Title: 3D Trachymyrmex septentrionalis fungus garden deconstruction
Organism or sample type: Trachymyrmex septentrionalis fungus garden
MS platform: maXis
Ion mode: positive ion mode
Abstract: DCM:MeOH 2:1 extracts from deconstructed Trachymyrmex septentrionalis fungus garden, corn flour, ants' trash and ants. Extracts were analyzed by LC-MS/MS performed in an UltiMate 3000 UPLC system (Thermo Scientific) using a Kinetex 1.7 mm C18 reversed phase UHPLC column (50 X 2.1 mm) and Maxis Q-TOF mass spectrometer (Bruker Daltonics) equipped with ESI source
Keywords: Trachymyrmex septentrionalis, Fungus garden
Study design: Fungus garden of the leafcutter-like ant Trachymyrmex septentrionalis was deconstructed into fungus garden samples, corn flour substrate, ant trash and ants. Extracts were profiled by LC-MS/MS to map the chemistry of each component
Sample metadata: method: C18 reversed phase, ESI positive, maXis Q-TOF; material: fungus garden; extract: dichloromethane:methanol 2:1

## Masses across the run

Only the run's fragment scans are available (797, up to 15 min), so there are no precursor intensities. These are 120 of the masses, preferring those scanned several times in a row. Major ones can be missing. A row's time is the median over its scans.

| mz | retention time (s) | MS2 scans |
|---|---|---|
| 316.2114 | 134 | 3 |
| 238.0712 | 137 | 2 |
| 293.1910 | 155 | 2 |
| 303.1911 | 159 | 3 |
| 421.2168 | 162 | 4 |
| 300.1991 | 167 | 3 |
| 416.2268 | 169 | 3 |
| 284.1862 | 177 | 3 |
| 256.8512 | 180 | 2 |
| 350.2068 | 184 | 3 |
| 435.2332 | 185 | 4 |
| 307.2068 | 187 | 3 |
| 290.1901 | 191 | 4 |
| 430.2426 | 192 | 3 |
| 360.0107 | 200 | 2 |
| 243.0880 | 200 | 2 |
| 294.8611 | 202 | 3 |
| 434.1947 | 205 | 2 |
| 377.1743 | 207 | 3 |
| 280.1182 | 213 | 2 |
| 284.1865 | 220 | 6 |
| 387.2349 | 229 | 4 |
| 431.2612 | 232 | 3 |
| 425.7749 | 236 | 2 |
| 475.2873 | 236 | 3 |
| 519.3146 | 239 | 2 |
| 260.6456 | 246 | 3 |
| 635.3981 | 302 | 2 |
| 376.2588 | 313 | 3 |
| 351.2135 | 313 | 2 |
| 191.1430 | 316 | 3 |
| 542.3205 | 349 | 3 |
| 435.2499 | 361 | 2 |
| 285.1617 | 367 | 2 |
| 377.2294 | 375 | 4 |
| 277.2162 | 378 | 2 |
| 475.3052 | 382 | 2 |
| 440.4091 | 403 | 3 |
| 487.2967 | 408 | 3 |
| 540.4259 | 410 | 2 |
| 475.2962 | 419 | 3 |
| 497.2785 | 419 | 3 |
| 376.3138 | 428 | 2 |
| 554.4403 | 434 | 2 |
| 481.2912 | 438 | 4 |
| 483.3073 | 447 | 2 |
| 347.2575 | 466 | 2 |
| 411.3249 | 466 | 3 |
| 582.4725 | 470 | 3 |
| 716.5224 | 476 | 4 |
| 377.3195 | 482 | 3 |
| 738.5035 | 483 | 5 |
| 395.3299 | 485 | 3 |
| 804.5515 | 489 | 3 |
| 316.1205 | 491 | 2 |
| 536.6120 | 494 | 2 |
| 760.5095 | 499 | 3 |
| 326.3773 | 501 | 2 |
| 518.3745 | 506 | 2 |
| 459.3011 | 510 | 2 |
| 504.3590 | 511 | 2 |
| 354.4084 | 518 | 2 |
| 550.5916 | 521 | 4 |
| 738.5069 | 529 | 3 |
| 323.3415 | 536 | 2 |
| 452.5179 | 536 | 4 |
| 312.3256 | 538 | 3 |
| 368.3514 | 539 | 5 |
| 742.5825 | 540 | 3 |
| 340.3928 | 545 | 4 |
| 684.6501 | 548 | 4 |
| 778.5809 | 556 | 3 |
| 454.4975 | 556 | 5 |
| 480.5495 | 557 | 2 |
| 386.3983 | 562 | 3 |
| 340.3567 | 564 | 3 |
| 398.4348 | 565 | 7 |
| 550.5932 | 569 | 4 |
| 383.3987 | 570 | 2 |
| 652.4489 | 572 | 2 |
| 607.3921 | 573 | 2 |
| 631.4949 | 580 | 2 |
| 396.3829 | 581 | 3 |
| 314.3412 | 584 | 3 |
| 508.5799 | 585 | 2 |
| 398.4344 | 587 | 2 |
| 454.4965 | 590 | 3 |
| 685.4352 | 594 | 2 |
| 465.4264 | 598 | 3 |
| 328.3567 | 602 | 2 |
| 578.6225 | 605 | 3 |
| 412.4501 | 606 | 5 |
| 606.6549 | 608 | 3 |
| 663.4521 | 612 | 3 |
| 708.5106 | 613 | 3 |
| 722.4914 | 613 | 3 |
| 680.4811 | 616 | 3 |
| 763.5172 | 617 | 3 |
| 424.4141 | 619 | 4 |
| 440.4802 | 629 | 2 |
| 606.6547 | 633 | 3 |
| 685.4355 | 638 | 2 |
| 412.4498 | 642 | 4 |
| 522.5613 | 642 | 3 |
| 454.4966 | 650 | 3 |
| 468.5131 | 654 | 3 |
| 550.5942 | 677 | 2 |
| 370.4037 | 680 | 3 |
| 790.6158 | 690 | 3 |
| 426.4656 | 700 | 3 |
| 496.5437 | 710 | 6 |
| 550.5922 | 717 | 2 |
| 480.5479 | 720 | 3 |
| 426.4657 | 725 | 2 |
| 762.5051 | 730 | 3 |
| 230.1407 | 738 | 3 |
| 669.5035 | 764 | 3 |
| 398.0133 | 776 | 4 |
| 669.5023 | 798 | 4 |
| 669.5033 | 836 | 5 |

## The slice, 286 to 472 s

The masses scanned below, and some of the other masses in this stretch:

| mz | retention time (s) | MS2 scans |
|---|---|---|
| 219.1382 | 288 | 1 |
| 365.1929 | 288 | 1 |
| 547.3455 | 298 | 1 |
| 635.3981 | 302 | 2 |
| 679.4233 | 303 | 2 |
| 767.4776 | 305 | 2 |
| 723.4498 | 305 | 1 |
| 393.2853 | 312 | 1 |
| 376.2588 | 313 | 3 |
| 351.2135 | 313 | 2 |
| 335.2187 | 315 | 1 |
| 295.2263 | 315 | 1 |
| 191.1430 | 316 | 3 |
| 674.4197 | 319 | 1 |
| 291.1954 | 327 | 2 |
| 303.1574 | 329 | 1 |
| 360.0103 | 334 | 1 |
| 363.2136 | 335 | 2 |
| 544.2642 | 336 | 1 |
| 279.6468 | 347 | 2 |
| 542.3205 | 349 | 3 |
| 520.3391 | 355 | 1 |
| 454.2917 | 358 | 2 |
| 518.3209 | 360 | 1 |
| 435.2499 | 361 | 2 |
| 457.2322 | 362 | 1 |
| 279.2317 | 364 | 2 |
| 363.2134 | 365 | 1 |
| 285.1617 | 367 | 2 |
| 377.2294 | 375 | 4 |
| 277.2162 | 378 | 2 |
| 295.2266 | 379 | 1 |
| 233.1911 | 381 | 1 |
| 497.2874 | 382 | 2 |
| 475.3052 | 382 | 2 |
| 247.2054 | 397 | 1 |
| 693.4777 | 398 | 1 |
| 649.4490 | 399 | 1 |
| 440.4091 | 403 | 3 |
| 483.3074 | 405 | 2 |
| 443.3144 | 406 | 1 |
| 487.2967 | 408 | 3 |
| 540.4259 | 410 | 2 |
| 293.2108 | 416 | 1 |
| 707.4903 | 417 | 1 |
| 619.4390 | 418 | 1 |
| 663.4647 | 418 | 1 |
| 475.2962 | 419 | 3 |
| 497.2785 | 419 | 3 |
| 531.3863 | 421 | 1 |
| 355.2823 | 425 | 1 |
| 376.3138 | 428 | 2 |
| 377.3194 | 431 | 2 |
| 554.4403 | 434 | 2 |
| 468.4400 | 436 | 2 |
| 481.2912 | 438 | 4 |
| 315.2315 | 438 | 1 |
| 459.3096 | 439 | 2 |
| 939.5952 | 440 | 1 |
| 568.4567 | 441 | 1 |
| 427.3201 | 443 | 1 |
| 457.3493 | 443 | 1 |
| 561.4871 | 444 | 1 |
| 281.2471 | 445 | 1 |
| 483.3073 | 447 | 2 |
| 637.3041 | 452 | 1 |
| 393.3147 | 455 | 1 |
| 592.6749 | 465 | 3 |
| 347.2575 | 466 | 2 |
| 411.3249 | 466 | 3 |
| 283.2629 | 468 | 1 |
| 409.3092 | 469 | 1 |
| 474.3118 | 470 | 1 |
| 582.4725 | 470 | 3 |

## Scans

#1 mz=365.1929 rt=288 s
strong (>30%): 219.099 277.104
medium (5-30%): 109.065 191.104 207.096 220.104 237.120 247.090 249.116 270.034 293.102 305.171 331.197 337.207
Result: Tentative composition C18H30NaO6+.
Peaks: m/z 109.065 C7H9O+; m/z 191.104 C10H16NaO2+; m/z 219.099 C11H16NaO3+; m/z 277.104 C13H18NaO5+ loss of C5H12O; m/z 293.102 C13H18NaO6+ loss of C5H12

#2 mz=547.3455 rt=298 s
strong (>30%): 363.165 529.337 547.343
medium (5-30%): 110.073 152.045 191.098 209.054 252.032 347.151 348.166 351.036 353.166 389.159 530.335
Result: Losses from the precursor: H2O to 529.337. Small ions: 152.045 C6H6N3O2+.

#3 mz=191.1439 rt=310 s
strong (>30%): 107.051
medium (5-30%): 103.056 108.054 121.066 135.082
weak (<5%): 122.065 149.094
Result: Tentative composition C13H19O+. The call may need more than this one scan. Much of the strong signal is not assigned to this ion.

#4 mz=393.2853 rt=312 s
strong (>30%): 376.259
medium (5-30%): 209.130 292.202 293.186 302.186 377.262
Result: Tentatively CC(C)(C)C(=O)Nc1cc(NC(=O)C(C)(C)C)cc(NC(=O)C(C)(C)C)c1 (C21H33N3O3, [M+NH4]+).
Peaks: m/z 209.130 C11H17N2O2+; m/z 292.202 C16H26N3O2+; m/z 293.186 C16H25N2O3+; m/z 376.259 C21H34N3O3+ loss of NH3
Possible structures for C21H33N3O3 [M+NH4]+ (probability): CC(C)(C)C(=O)Nc1cc(NC(=O)C(C)(C)C)cc(NC(=O)C(C)(C)C)c1 (67%); N-[3,5-bis(2-methylbutanoylamino)phenyl]-2-methylbutanamide, CCC(C)C(=O)Nc1cc(NC(=O)C(C)CC)cc(NC(=O)C(C)CC)c1 (5%); none of these (28%)

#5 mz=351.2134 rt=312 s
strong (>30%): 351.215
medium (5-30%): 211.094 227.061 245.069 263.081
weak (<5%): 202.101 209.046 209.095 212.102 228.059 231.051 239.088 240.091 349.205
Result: Tentatively the lipid FA 18:2;O3 (C18H32O5, [M+Na]+).
Peaks: m/z 211.094 C9H16NaO4+; m/z 239.088 C10H16NaO5+; m/z 351.215 C18H32NaO5+ precursor

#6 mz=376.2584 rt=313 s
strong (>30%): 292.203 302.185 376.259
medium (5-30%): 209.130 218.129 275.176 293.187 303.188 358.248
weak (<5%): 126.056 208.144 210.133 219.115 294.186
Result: Appears at about the same time as scan 4, and the two masses fit one molecule, C21H33N3O3, as [M+NH4]+ there and [M+H]+ here. Likely CC(C)(C)C(=O)Nc1cc(NC(=O)C(C)(C)C)cc(NC(=O)C(C)(C)C)c1 (C21H33N3O3, [M+H]+). Likely class: Benzene and substituted derivatives.
Peaks: m/z 126.056 C6H8NO2+; m/z 208.144 C11H18N3O+; m/z 209.130 C11H17N2O2+; m/z 218.129 C12H16N3O+; m/z 275.176 C16H23N2O2+ (*c1cc(NC(=O)C(C)(C)C)cc(NC(=O)C(C)(C)C)c1); m/z 292.203 C16H26N3O2+ (*Nc1cc(NC(=O)C(C)(C)C)cc(NC(=O)C(C)(C)C)c1); m/z 293.187 C16H25N2O3+ loss of C5H9N; m/z 294.186 C20H24NO+; m/z 302.185 C17H24N3O2+ loss of C4H10O; m/z 358.248 C21H32N3O2+ loss of H2O; m/z 376.259 C21H34N3O3+ precursor
Possible structures for C21H33N3O3 [M+H]+ (probability): CC(C)(C)C(=O)Nc1cc(NC(=O)C(C)(C)C)cc(NC(=O)C(C)(C)C)c1 (70%); none of these (30%)

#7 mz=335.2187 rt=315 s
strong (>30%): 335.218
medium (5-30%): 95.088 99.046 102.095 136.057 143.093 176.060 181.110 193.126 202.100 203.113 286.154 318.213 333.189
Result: Tentative composition C18H32NaO4+. A better scan would help confirm this.

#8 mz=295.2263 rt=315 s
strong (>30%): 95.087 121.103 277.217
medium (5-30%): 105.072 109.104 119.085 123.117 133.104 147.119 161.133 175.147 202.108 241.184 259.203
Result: Ion formula C18H31O3+; adduct and structure open. A better scan would help confirm this. Much of the strong signal is not assigned to this ion.

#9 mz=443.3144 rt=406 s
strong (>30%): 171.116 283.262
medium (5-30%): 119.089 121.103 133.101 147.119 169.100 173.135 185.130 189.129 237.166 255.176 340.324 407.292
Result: Tentative composition C28H43O4+. A better scan would help confirm this.

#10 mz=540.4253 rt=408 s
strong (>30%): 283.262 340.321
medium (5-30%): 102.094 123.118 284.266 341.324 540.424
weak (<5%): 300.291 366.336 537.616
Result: Ion C31H58NO6+, likely [M+H]+ of C31H57NO6; structure open. Likely class: Fatty Acyls.
Peaks: m/z 123.118 C9H15+; m/z 340.321 C21H42NO2+; m/z 366.336 C23H44NO2+; m/z 540.424 C31H58NO6+ precursor
Possible structures for C31H57NO6 [M+H]+ (probability): CCCCCCCCCCCCCCCC(=O)OCCN1C(C)(C)CC(OC(=O)CCC(=O)O)CC1(C)C (in silico) (23%); none of these (77%)

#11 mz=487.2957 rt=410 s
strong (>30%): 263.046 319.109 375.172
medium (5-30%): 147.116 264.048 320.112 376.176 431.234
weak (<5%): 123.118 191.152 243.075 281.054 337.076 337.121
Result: Tentatively CC(C)(C)c1cc2c(c(C(C)(C)C)c1)OP(=O)(O)Oc1c(cc(C(C)(C)C)cc1C(C)(C)C)C2 (C29H43O4P, [M+H]+).
Peaks: m/z 147.116 C11H15+; m/z 319.109 C17H20O4P+; m/z 375.172 C21H28O4P+; m/z 431.234 C25H36O4P+ loss of C4H8
Possible structures for C29H43O4P [M+H]+ (probability): CC(C)(C)c1cc2c(c(C(C)(C)C)c1)OP(=O)(O)Oc1c(cc(C(C)(C)C)cc1C(C)(C)C)C2 (57%); none of these (43%)

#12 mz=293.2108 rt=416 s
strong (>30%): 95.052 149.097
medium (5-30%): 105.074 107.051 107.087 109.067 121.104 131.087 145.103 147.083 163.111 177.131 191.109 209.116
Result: Small ions: 149.097 C10H13O+, 131.087 C10H11+, 107.087 C8H11+, 107.051 C7H7O+.

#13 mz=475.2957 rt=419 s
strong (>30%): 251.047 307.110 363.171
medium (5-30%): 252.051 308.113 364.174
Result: Ion C28H44O4P+, likely [M+H]+ of C28H43O4P; structure open. Likely class: Organic phosphoric acids and derivatives.
Peaks: m/z 251.047 C12H12O4P+; m/z 307.110 C16H20O4P+; m/z 363.171 C20H28O4P+

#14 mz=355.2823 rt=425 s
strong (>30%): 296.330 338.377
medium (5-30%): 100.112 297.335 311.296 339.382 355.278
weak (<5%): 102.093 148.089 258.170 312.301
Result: Tentative composition C21H39O4+. A better scan would help confirm this. Much of the strong signal is not assigned to this ion.

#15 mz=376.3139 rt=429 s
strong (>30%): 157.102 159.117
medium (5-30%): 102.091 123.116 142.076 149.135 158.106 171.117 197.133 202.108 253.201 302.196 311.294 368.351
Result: Small ions: 171.117 C13H15+, 157.102 C12H13+.

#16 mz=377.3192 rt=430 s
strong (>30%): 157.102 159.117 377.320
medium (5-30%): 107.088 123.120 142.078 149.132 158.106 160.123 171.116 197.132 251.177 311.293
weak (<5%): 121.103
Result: Tentative composition C28H41+.
Peaks: m/z 149.132 C11H17+; m/z 157.102 C12H13+; m/z 159.117 C12H15+; m/z 171.116 C13H15+; m/z 197.132 C15H17+; m/z 377.320 C28H41+ precursor

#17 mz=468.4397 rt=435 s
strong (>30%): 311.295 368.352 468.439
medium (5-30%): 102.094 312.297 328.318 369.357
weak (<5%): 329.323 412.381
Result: Tentative formulas, best first: C29H58NO3+, score 0.60. If right, neutral C29H57NO3, [M+H]+. If C29H58NO3+: fragment formulas: 368.352 C23H46NO2+, 311.295 C20H39O2+.

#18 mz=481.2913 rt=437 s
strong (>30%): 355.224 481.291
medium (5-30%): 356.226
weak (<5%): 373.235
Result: Ion C28H42NaO5+, likely [M+Na]+ of C28H42O5; structure open.
Peaks: m/z 355.224 C21H32NaO3+; m/z 373.235 C21H34NaO4+; m/z 481.291 C28H42NaO5+ precursor

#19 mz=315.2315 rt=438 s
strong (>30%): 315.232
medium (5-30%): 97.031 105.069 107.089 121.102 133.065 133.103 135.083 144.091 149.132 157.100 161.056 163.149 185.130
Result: Ion formula C21H31O2+; adduct and structure open.

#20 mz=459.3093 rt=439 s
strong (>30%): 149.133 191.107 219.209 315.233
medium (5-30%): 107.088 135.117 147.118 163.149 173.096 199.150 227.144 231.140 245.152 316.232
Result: Comes out with scan 18, and together they fit one molecule, C28H42O5, as [M+Na]+ there and [M+H]+ here. The ion is then C28H43O5+.
Peaks: m/z 135.117 C10H15+; m/z 147.118 C11H15+; m/z 149.133 C11H17+; m/z 163.149 C12H19+; m/z 173.096 C12H13O+; m/z 191.107 C12H15O2+; m/z 199.150 C15H19+; m/z 227.144 C16H19O+; m/z 231.140 C15H19O2+; m/z 315.233 C21H31O2+
Possible structures for C28H42O5 [M+H]+ (probability): Chaxine B, CC(C)C(C)C=CC(C)C1CCC2C(=CC(=O)OC3(C)CCC(O)CC3=O)C(=O)CCC21C (19%); none of these (81%)

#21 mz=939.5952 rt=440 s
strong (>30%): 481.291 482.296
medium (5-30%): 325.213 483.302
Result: Appears at about the same time as scan 18, and the two masses fit one molecule, C28H42O5, as [M+Na]+ there and [2M+Na]+ here. The ion is then C56H84NaO10+.
Peaks: m/z 325.213 C20H30NaO2+

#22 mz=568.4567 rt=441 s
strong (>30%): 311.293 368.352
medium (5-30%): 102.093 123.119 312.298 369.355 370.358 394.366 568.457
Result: Ion C33H62NO6+, likely [M+H]+ of C33H61NO6; structure open. A better scan would help confirm this.
Peaks: m/z 311.293 C20H39O2+; m/z 368.352 C23H46NO2+; m/z 568.457 C33H62NO6+ precursor
Possible structures for C33H61NO6 [M+H]+ (probability): CCCCCCCCCCCCCCCCCC(=O)OCCN1C(C)(C)CC(OC(=O)CCC(=O)O)CC1(C)C (in silico) (15%); none of these (85%)

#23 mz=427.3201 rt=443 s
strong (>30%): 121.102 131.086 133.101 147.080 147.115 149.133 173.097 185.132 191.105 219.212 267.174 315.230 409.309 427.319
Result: Tentative composition C28H43O3+.
Peaks: m/z 121.102 C9H13+; m/z 131.086 C10H11+; m/z 133.101 C10H13+; m/z 147.080 C10H11O+; m/z 149.133 C11H17+; m/z 173.097 C12H13O+; m/z 185.132 C14H17+; m/z 219.212 C16H27+; m/z 267.174 C19H23O+; m/z 409.309 C28H41O2+ loss of H2O; m/z 427.319 C28H43O3+ precursor
Possible structures for C28H42O3 [M+H]+ (probability): C=C(C=CC(C)C1CCC2C1(C)CCC1C23C=CC2(CC(O)CCC12C)OO3)C(C)C (4%); C=C(C)C(C)C=CC(C)C1CCC2C1(C)CCC1C23C=CC2(CC(O)CCC12C)OO3 (4%); Stoloniferone A, C=C(CCC(C)C1CCC2C3CC4OC45CC=CC(=O)C5(C)C3C(O)CC12C)C(C)C (3%); none of these (89%)

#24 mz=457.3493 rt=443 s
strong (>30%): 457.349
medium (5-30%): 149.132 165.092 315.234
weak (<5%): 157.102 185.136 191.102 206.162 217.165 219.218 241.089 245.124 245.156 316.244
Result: Small ions: 157.102 C12H13+, 149.132 C11H17+.

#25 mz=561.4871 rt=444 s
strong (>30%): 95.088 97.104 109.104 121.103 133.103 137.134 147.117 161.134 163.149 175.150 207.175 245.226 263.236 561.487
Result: Ion formula C36H65O4+; adduct and structure open. Likely class: Fatty Acyls.
Peaks: m/z 121.103 C9H13+; m/z 133.103 C10H13+; m/z 137.134 C10H17+; m/z 147.117 C11H15+; m/z 161.134 C12H17+; m/z 163.149 C12H19+; m/z 207.175 C14H23O+; m/z 245.226 C18H29+; m/z 561.487 C36H65O4+ precursor

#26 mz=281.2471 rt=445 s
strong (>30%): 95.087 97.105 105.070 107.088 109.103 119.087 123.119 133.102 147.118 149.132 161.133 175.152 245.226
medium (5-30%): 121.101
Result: Ion formula C18H33O2+; adduct and structure open. Another ion of the same compound would help confirm this. Much of the strong signal is not assigned to this ion.

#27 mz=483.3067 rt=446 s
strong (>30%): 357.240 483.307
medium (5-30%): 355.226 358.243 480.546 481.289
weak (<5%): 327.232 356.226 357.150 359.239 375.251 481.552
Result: Tentative composition C28H44NaO5+.
Peaks: m/z 357.240 C21H34NaO3+; m/z 375.251 C21H36NaO4+; m/z 483.307 C28H44NaO5+ precursor
Possible structures for C28H44O5 [M+Na]+ (probability): Chaxine D, CC(C)C(C)CCC(C)C1CCC2C(=CC(=O)OC3(C)CCC(O)CC3=O)C(=O)CCC21C (23%); none of these (77%)

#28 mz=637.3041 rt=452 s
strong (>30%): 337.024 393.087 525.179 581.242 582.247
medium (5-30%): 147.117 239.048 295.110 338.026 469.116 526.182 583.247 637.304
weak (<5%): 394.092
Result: Tentative composition C33H51O8P2+.
Peaks: m/z 147.117 C11H15+; m/z 239.048 C11H12O4P+; m/z 393.087 C15H23O8P2+; m/z 525.179 C25H35O8P2+; m/z 581.242 C29H43O8P2+ loss of C4H8; m/z 637.304 C33H51O8P2+ precursor
Possible structures for C33H50O8P2 [M+H]+ (probability): CC(C)(C)c1ccc(OP2(=O)OCC3(CO2)COP(=O)(Oc2ccc(C(C)(C)C)cc2C(C)(C)C)OC3)c(C(C)(C)C)c1 (47%); none of these (53%)

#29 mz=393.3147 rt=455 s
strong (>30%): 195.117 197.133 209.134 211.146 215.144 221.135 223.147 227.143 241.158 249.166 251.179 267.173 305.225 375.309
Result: Tentative composition C28H41O+.
Peaks: m/z 195.117 C15H15+; m/z 197.133 C15H17+; m/z 209.134 C16H17+; m/z 215.144 C15H19O+; m/z 227.143 C16H19O+; m/z 249.166 C19H21+; m/z 251.179 C19H23+; m/z 305.225 C23H29+ loss of C5H12O

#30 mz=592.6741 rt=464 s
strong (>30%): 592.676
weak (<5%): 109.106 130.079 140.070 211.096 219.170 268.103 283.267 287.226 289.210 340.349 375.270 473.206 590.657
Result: Tentative composition C41H86N+. A better scan would help confirm this.

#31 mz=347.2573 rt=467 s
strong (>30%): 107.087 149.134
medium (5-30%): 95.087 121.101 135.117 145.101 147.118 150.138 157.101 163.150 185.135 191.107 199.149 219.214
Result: Ion C22H35O3+, likely [M+H]+ of C22H34O3; structure open.
Peaks: m/z 95.087 C7H11+; m/z 107.087 C8H11+; m/z 121.101 C9H13+; m/z 135.117 C10H15+; m/z 145.101 C11H13+; m/z 149.134 C11H17+; m/z 157.101 C12H13+; m/z 191.107 C12H15O2+; m/z 199.149 C15H19+
Possible structures for C22H34O3 [M+H]+ (probability): Volemolide, COC12CCC3(C)C(CCC3C(C)C=CC(C)C(C)C)C1=CC(=O)O2 (35%); COC(=O)C1=CC(=O)CCC2(C)C1CCC2C(C)C=CC(C)C(C)C (5%); Demethylincisterol A4, CCC(C=CC(C)C1CCC2C3=CC(=O)OC3(O)CCC21C)C(C)C (3%); none of these (57%)

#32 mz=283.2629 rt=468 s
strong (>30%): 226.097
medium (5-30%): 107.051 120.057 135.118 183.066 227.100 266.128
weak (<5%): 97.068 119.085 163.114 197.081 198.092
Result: Tentative composition C18H35O2+. Much of the strong signal is not assigned to this ion.

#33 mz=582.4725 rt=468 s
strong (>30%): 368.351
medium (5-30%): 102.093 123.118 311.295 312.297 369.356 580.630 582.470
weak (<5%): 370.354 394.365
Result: Ion formula C34H64NO6+; adduct and structure open. A better scan would help confirm this.

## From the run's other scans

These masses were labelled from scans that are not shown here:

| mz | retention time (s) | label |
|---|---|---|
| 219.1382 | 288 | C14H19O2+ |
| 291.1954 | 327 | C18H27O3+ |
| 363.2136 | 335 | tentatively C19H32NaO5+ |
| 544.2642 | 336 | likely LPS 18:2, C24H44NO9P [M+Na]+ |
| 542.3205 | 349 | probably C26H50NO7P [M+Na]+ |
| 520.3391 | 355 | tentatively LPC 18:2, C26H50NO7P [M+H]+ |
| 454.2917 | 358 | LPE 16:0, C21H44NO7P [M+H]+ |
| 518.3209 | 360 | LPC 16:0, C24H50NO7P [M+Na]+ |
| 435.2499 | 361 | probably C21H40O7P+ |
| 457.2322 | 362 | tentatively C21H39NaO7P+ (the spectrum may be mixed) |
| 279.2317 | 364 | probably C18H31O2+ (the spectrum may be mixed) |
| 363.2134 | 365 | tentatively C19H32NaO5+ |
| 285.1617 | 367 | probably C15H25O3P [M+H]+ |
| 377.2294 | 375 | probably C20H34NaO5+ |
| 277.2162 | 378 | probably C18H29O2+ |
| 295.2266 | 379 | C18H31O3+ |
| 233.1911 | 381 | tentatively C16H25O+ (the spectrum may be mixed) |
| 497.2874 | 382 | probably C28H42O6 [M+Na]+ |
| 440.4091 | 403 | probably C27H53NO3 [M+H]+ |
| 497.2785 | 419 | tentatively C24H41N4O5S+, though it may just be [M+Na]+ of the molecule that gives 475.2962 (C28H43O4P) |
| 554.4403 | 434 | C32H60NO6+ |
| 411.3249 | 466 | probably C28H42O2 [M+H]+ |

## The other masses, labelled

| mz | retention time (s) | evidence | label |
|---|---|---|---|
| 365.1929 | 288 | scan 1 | tentatively C18H30NaO6+ |
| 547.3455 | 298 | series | probably a PEG-type polymer or detergent, one of a series 44.026 Da apart in neutral mass |
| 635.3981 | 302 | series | probably a PEG-type polymer or detergent, one of a series 44.026 Da apart in neutral mass |
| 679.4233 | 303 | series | probably a PEG-type polymer or detergent, one of a series 44.026 Da apart in neutral mass |
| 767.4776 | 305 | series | probably a PEG-type polymer or detergent, one of a series 44.026 Da apart in neutral mass |
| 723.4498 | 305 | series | probably a PEG-type polymer or detergent, one of a series 44.026 Da apart in neutral mass |
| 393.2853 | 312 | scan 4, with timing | probably [M+NH4]+ of the molecule that gives 376.2588 (C21H33N3O3), usually a lab contaminant |
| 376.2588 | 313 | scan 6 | likely CC(C)(C)C(=O)Nc1cc(NC(=O)C(C)(C)C)cc(NC(=O)C(C)(C)C)c1, C21H33N3O3 [M+H]+, usually a lab contaminant |
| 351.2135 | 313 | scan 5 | tentatively FA 18:2;O3, C18H32O5 [M+Na]+ |
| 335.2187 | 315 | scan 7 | tentatively C18H32NaO4+ |
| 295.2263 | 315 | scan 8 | probably C18H31O3+ (the spectrum may be mixed) |
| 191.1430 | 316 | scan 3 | tentatively C13H19O+ (the spectrum may be mixed) |
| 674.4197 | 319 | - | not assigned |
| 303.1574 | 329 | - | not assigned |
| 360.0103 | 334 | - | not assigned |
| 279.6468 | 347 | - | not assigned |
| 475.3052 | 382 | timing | probably [M+H]+ of the molecule that gives 497.2874 (C28H42O6) |
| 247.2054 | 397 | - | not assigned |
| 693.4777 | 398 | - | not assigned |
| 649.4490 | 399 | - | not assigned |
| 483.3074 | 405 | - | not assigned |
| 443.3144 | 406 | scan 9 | tentatively C28H43O4+ |
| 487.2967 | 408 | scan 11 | tentatively CC(C)(C)c1cc2c(c(C(C)(C)C)c1)OP(=O)(O)Oc1c(cc(C(C)(C)C)cc1C(C)(C)C)C2, C29H43O4P [M+H]+, usually a lab contaminant |
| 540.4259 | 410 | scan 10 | probably C31H57NO6 [M+H]+ |
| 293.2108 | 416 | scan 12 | not assigned |
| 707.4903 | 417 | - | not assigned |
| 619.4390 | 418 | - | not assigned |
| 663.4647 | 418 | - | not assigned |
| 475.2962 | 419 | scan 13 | probably C28H43O4P [M+H]+ |
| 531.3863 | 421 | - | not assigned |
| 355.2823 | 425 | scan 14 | tentatively C21H39O4+ (the spectrum may be mixed) |
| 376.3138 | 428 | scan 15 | not assigned |
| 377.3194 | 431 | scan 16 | tentatively C28H41+ |
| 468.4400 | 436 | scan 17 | not assigned |
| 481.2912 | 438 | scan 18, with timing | probably [M+Na]+ of the molecule that gives 459.3096 (C28H42O5) |
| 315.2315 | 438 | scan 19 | probably C21H31O2+ |
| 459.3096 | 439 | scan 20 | probably C28H42O5 [M+H]+ |
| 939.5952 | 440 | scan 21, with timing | probably [2M+Na]+ of the molecule that gives 459.3096 (C28H42O5) |
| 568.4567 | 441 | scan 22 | probably C33H61NO6 [M+H]+ |
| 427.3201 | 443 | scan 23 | tentatively C28H43O3+ |
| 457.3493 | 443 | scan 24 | not assigned |
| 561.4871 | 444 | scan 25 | C36H65O4+ |
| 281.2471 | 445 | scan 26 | probably C18H33O2+ (the spectrum may be mixed) |
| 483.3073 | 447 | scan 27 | tentatively C28H44NaO5+ |
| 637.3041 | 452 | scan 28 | tentatively C33H51O8P2+ |
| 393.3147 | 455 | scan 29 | tentatively C28H41O+ |
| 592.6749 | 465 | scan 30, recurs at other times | tentatively C41H86N+ (perhaps background, or a peak's tail) |
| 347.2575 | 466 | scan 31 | probably C22H34O3 [M+H]+ |
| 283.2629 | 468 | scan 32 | tentatively C18H35O2+ (the spectrum may be mixed) |
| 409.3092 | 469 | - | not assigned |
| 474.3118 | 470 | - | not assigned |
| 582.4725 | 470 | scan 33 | probably C34H64NO6+ |

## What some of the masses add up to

- At 313 s, 2 masses probably come from one molecule, likely CC(C)(C)C(=O)Nc1cc(NC(=O)C(C)(C)C)cc(NC(=O)C(C)(C)C)c1 (C21H33N3O3), usually a lab contaminant: 376.2588 [M+H]+ and 393.2853 [M+NH4]+.
- At 382 s, 2 masses probably come from one molecule, C28H42O6: 497.2874 [M+Na]+ and 475.3052 [M+H]+.
- At 439 s, 3 masses probably come from one molecule, C28H42O5: 459.3096 [M+H]+, 481.2912 [M+Na]+ and 939.5952 [2M+Na]+.